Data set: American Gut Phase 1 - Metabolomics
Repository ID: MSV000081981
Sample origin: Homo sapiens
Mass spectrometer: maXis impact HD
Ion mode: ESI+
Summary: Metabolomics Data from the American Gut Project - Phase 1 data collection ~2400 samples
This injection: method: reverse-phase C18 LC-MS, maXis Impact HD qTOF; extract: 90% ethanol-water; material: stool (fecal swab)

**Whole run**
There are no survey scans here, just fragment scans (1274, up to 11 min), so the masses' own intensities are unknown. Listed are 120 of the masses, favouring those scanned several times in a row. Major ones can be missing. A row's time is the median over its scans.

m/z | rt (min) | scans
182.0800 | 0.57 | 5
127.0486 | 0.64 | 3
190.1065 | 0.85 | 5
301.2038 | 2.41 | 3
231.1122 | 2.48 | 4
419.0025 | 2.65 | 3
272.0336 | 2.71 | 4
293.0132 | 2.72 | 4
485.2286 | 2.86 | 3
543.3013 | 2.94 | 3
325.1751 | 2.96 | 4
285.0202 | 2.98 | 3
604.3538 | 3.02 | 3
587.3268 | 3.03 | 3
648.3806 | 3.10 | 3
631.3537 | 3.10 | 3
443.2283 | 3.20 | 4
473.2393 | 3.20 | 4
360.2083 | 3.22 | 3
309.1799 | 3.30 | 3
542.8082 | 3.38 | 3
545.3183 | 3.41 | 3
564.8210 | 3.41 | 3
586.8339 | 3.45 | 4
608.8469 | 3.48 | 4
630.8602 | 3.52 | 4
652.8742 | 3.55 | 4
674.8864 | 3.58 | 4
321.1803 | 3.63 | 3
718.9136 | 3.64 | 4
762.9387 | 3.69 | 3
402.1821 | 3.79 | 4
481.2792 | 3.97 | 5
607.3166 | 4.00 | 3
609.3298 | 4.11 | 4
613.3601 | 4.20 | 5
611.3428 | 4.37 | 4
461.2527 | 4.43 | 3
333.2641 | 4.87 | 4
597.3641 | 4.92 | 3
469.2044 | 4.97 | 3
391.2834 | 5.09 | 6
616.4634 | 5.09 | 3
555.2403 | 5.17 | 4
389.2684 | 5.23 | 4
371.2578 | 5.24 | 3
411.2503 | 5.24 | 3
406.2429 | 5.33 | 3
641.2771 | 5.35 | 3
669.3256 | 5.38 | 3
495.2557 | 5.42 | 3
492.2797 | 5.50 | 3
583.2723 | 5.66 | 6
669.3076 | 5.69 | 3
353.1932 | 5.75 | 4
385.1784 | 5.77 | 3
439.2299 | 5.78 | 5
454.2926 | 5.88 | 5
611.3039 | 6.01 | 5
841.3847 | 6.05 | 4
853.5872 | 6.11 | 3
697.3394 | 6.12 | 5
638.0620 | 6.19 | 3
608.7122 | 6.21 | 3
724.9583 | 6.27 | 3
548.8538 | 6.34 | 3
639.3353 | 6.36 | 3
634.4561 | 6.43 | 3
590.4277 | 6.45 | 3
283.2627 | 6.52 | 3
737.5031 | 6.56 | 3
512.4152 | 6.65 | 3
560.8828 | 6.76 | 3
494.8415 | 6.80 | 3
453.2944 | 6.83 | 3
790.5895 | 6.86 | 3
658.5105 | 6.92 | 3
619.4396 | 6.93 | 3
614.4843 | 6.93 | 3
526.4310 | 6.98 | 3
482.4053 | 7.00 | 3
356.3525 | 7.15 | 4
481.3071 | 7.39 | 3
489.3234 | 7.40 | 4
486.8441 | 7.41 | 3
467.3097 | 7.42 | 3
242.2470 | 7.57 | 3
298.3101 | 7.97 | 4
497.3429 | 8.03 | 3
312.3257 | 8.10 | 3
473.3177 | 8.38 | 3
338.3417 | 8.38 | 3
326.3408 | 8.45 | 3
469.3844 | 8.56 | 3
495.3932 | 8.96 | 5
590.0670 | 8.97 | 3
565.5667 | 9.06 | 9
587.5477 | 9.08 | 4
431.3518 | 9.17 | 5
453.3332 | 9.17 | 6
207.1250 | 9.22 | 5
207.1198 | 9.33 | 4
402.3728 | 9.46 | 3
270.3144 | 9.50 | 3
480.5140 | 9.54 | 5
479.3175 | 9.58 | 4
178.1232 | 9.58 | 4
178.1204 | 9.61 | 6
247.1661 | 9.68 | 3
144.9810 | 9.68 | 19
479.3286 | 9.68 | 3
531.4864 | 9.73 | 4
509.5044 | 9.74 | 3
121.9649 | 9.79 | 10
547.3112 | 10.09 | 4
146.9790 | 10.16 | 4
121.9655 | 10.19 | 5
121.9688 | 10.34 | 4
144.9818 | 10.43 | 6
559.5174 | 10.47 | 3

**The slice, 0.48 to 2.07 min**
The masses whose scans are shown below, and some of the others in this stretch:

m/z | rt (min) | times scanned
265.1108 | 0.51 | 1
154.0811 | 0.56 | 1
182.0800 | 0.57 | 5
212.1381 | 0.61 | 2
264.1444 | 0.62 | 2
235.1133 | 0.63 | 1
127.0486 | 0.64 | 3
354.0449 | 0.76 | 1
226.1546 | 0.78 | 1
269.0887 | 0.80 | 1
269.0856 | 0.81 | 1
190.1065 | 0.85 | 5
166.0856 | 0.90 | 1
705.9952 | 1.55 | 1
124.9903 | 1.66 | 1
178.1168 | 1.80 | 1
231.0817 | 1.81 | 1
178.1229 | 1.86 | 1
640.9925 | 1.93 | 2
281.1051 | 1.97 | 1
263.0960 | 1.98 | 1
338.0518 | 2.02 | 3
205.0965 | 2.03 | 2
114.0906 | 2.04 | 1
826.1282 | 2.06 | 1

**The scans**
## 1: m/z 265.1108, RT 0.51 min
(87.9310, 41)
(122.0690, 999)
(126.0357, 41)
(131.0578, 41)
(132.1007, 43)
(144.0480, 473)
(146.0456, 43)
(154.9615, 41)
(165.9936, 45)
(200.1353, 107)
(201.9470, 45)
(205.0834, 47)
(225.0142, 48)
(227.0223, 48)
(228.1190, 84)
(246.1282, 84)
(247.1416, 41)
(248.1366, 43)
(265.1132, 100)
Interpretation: Tentative composition C12H17N4OS+. Some main peaks are unassigned, so the spectrum may be mixed.

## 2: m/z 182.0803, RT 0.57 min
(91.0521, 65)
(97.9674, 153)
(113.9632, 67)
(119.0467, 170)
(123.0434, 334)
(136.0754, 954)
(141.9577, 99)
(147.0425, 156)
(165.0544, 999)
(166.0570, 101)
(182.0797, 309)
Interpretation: [M+H]+ of Tyrosine (C9H11NO3); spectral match. C(N)(Cc1ccc(O)cc1)C(=O)O. Compound class: Organic acids and derivatives / Carboxylic acids and derivatives.
Peak formulas, by exact mass:
182.0797: precursor
165.0544: C9H9O3+ loss of NH3
136.0754: C8H10NO+ loss of CH2O2
123.0434: C7H7O2+ loss of C2H5NO

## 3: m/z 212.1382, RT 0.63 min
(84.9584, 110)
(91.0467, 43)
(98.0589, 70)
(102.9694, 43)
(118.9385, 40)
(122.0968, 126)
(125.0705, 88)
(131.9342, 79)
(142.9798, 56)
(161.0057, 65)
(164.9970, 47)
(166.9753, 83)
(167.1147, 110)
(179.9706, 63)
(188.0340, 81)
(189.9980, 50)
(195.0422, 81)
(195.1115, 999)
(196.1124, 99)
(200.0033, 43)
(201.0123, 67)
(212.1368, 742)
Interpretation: Mass differences fit NH3 to 195.1115. Ranked ion formulas (unconfirmed): C10H18N3O2+, score 0.56. The first would be C10H17N3O2 as [M+H]+. Assuming C10H18N3O2+: peaks explained: 195.1115 C10H15N2O2+, 125.0705 C6H9N2O+, 122.0968 C8H12N+, 98.0589 C5H8NO+.

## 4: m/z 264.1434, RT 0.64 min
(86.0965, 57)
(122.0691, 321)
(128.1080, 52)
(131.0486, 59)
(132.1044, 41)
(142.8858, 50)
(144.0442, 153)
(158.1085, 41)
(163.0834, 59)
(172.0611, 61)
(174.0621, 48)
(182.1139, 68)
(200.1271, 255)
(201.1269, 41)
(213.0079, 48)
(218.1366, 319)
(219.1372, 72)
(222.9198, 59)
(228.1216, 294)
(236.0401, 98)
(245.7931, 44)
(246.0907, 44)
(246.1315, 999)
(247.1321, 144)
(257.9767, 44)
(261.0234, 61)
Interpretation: Ion formula C11H22NO6+; adduct and structure open. A better scan would help confirm this.

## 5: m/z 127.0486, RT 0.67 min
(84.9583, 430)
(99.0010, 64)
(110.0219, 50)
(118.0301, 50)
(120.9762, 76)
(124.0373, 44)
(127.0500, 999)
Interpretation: Tentative composition C5H7N2O2+.

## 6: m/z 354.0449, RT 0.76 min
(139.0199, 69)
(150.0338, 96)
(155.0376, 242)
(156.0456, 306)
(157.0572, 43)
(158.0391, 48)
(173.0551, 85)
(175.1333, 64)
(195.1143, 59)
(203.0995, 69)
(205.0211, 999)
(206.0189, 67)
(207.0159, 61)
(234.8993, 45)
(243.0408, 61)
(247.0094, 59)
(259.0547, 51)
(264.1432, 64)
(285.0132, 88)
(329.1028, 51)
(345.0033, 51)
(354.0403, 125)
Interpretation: [M+H]+ of C8H15N7O3S3; best candidate, uncertain: Famotidine sulfoxide, NC(N)=Nc1nc(CS(=O)CCC(N)=NS(N)(=O)=O)cs1. Confidence 0.68. Likely class: Azoles.
Chance of each structure for C8H15N7O3S3 [M+H]+:
Famotidine sulfoxide, NC(N)=Nc1nc(CS(=O)CCC(N)=NS(N)(=O)=O)cs1: 68%
other: 32%
Peak formulas, by exact mass:
285.0132: C6H13N4O3S3+ loss of C2H3N3
243.0408: C5H15N4OS3+
205.0211: C5H9N4OS2+
156.0456: C5H8N4S+•
155.0376: C5H7N4S+

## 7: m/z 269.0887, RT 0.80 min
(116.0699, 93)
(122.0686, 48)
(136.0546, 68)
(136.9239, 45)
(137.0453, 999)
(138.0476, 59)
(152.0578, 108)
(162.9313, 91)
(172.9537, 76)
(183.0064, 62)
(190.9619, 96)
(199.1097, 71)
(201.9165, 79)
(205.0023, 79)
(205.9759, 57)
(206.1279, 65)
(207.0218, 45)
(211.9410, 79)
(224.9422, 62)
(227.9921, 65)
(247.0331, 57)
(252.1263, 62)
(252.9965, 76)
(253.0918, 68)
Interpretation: C10H13N4O5+; most likely C10H12N4O5 as [M+H]+. No structure assigned. A better scan would help confirm this. Confidence 0.82.
Chance of each structure for C10H12N4O5 [M+H]+:
Allopurinol riboside, OCC1OC(n2ncc3c(O)ncnc32)C(O)C1O: 11%
Inosine, O=c1nc[nH]c2c1ncn2C1OC(CO)C(O)C1O: 6%
other: 83%
Peak formulas, by exact mass:
152.0578: C7H8N2O2+•
137.0453: C5H5N4O+
116.0699: C5H10NO2+

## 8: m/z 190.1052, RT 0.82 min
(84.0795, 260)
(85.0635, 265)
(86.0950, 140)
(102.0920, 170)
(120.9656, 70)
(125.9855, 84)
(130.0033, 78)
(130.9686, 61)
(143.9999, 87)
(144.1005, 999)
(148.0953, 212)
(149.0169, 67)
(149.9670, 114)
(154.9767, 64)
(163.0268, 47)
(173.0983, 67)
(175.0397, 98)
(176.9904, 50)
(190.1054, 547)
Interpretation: Ion formula C6H17NNaO4+; adduct and structure open. This ion alone may not settle the call.

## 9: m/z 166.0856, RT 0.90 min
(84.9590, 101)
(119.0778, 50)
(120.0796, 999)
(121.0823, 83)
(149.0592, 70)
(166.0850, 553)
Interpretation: Likely Phenylalanine, NC(Cc1ccccc1)C(=O)O (C9H11NO2, [M+H]+). A better scan would help confirm this. Confidence 0.79.
Chance of each structure for C9H11NO2 [M+H]+:
Phenylalanine, NC(Cc1ccccc1)C(=O)O: 79%
other: 21%
Peak formulas, by exact mass:
166.0850: precursor
149.0592: C9H9O2+ loss of NH3
120.0796: C8H10N+ phenylalanine immonium

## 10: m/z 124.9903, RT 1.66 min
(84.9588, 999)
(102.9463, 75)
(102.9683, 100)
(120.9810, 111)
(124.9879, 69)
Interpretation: Reads as inorganic or metal-containing ion. Confidence 0.65.

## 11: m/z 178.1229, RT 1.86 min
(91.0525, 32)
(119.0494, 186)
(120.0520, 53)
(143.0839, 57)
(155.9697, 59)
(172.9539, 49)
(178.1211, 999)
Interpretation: Ion formula C11H16NO+; adduct and structure open.

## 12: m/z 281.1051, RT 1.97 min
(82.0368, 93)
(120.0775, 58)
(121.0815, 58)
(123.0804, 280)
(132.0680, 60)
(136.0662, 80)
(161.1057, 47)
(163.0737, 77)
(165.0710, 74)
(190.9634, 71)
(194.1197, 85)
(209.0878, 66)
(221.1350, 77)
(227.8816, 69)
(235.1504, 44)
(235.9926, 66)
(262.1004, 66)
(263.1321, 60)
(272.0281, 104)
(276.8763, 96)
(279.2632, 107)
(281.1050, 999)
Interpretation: Tentative composition C12H17N4O2S+. A better scan would help confirm this.

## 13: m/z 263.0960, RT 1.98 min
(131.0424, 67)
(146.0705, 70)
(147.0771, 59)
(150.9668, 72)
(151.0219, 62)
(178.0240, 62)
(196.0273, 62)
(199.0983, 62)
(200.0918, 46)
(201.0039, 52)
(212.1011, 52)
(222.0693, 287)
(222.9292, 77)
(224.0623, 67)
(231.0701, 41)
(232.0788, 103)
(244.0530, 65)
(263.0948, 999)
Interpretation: Tentative composition C12H15N4OS+.

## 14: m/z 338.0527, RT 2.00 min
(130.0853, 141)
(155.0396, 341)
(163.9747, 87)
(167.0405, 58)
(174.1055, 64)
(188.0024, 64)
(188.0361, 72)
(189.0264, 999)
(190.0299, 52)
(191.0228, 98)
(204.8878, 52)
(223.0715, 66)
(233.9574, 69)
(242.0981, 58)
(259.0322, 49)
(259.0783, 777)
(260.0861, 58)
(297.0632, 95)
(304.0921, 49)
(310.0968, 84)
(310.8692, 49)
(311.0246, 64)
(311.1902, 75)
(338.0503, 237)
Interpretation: C8H15N7O2S3, seen as [M+H]+; assigned to famotidine, NC(N)=Nc1nc(CSCCC(N)=NS(N)(=O)=O)cs1. Confidence 0.90. Likely class: Azoles.
Chance of each structure for C8H15N7O2S3 [M+H]+:
famotidine, NC(N)=Nc1nc(CSCCC(N)=NS(N)(=O)=O)cs1: 90%
other: 10%
Peak formulas, by exact mass:
338.0503: precursor
259.0783: C8H15N6S2+ (piece *N=C(N)CCSCc1csc(N=C(N)N)n1)
189.0264: C5H9N4S2+ (piece *SCc1csc(N=C(N)N)n1)

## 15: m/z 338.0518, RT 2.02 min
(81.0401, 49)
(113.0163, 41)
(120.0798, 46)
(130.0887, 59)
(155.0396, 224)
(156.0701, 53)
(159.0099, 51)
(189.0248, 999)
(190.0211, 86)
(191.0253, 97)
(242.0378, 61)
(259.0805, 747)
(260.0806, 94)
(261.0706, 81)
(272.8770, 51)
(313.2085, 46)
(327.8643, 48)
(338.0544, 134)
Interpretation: C8H15N7O2S3, seen as [M+H]+; assigned to famotidine, NC(N)=Nc1nc(CSCCC(N)=NS(N)(=O)=O)cs1. Confidence 0.91. Likely class: Azoles.
Chance of each structure for C8H15N7O2S3 [M+H]+:
famotidine, NC(N)=Nc1nc(CSCCC(N)=NS(N)(=O)=O)cs1: 91%
other: 9%
Peak formulas, by exact mass:
338.0544: precursor
259.0805: C8H15N6S2+ (piece *N=C(N)CCSCc1csc(N=C(N)N)n1)
189.0248: C5H9N4S2+ (piece *SCc1csc(N=C(N)N)n1)
113.0163: C4H5N2S+

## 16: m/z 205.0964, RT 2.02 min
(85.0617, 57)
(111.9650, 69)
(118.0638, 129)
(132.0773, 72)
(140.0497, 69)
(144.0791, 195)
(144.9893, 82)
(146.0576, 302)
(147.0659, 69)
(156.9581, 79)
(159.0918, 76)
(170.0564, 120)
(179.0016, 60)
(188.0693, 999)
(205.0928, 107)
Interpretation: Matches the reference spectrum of Tryptophan. Formula C11H12N2O2, ion [M+H]+, structure NC(Cc1c[nH]c2ccccc12)C(=O)O. Ambiguous: O=C(O)CNCc1c[nH]c2ccccc12 fits too.
Peak formulas, by exact mass:
188.0693: C11H10NO2+ loss of NH3
159.0918: C10H11N2+ loss of CH2O2

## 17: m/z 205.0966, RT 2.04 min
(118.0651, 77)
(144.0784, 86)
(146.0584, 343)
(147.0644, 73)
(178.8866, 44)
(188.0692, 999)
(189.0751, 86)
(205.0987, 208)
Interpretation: Likely Tryptophan, NC(Cc1c[nH]c2ccccc12)C(=O)O (C11H12N2O2, [M+H]+). A better scan would help confirm this. Confidence 0.87.
Chance of each structure for C11H12N2O2 [M+H]+:
Tryptophan, NC(Cc1c[nH]c2ccccc12)C(=O)O: 87%
other: 13%
Peak formulas, by exact mass:
205.0987: precursor
188.0692: C11H10NO2+ loss of NH3
118.0651: C8H8N+ (piece *c1c[nH]c2ccccc12)

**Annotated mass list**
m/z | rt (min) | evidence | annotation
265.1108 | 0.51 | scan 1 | tentatively C12H17N4OS+ (the spectrum may be mixed)
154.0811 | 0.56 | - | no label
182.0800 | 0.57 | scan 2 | putatively Tyrosine, C9H11NO3 [M+H]+
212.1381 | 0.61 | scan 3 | no label
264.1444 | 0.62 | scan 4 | probably C11H22NO6+
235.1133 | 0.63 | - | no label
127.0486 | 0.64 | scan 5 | tentatively C5H7N2O2+
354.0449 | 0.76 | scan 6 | tentatively Famotidine sulfoxide, C8H15N7O3S3 [M+H]+
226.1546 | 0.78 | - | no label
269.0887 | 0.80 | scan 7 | probably C10H12N4O5 [M+H]+
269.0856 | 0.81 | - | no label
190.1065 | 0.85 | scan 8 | probably C6H17NNaO4+
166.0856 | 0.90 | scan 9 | likely Phenylalanine, C9H11NO2 [M+H]+
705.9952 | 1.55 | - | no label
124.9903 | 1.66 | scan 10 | probably an inorganic or metal-containing ion
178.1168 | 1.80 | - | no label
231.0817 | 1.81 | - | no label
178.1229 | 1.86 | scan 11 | probably C11H16NO+
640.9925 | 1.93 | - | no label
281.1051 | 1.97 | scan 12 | tentatively C12H17N4O2S+
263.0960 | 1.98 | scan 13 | tentatively C12H15N4OS+
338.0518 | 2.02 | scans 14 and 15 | famotidine, C8H15N7O2S3 [M+H]+
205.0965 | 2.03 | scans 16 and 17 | putatively Tryptophan or an isomer, C11H12N2O2 [M+H]+
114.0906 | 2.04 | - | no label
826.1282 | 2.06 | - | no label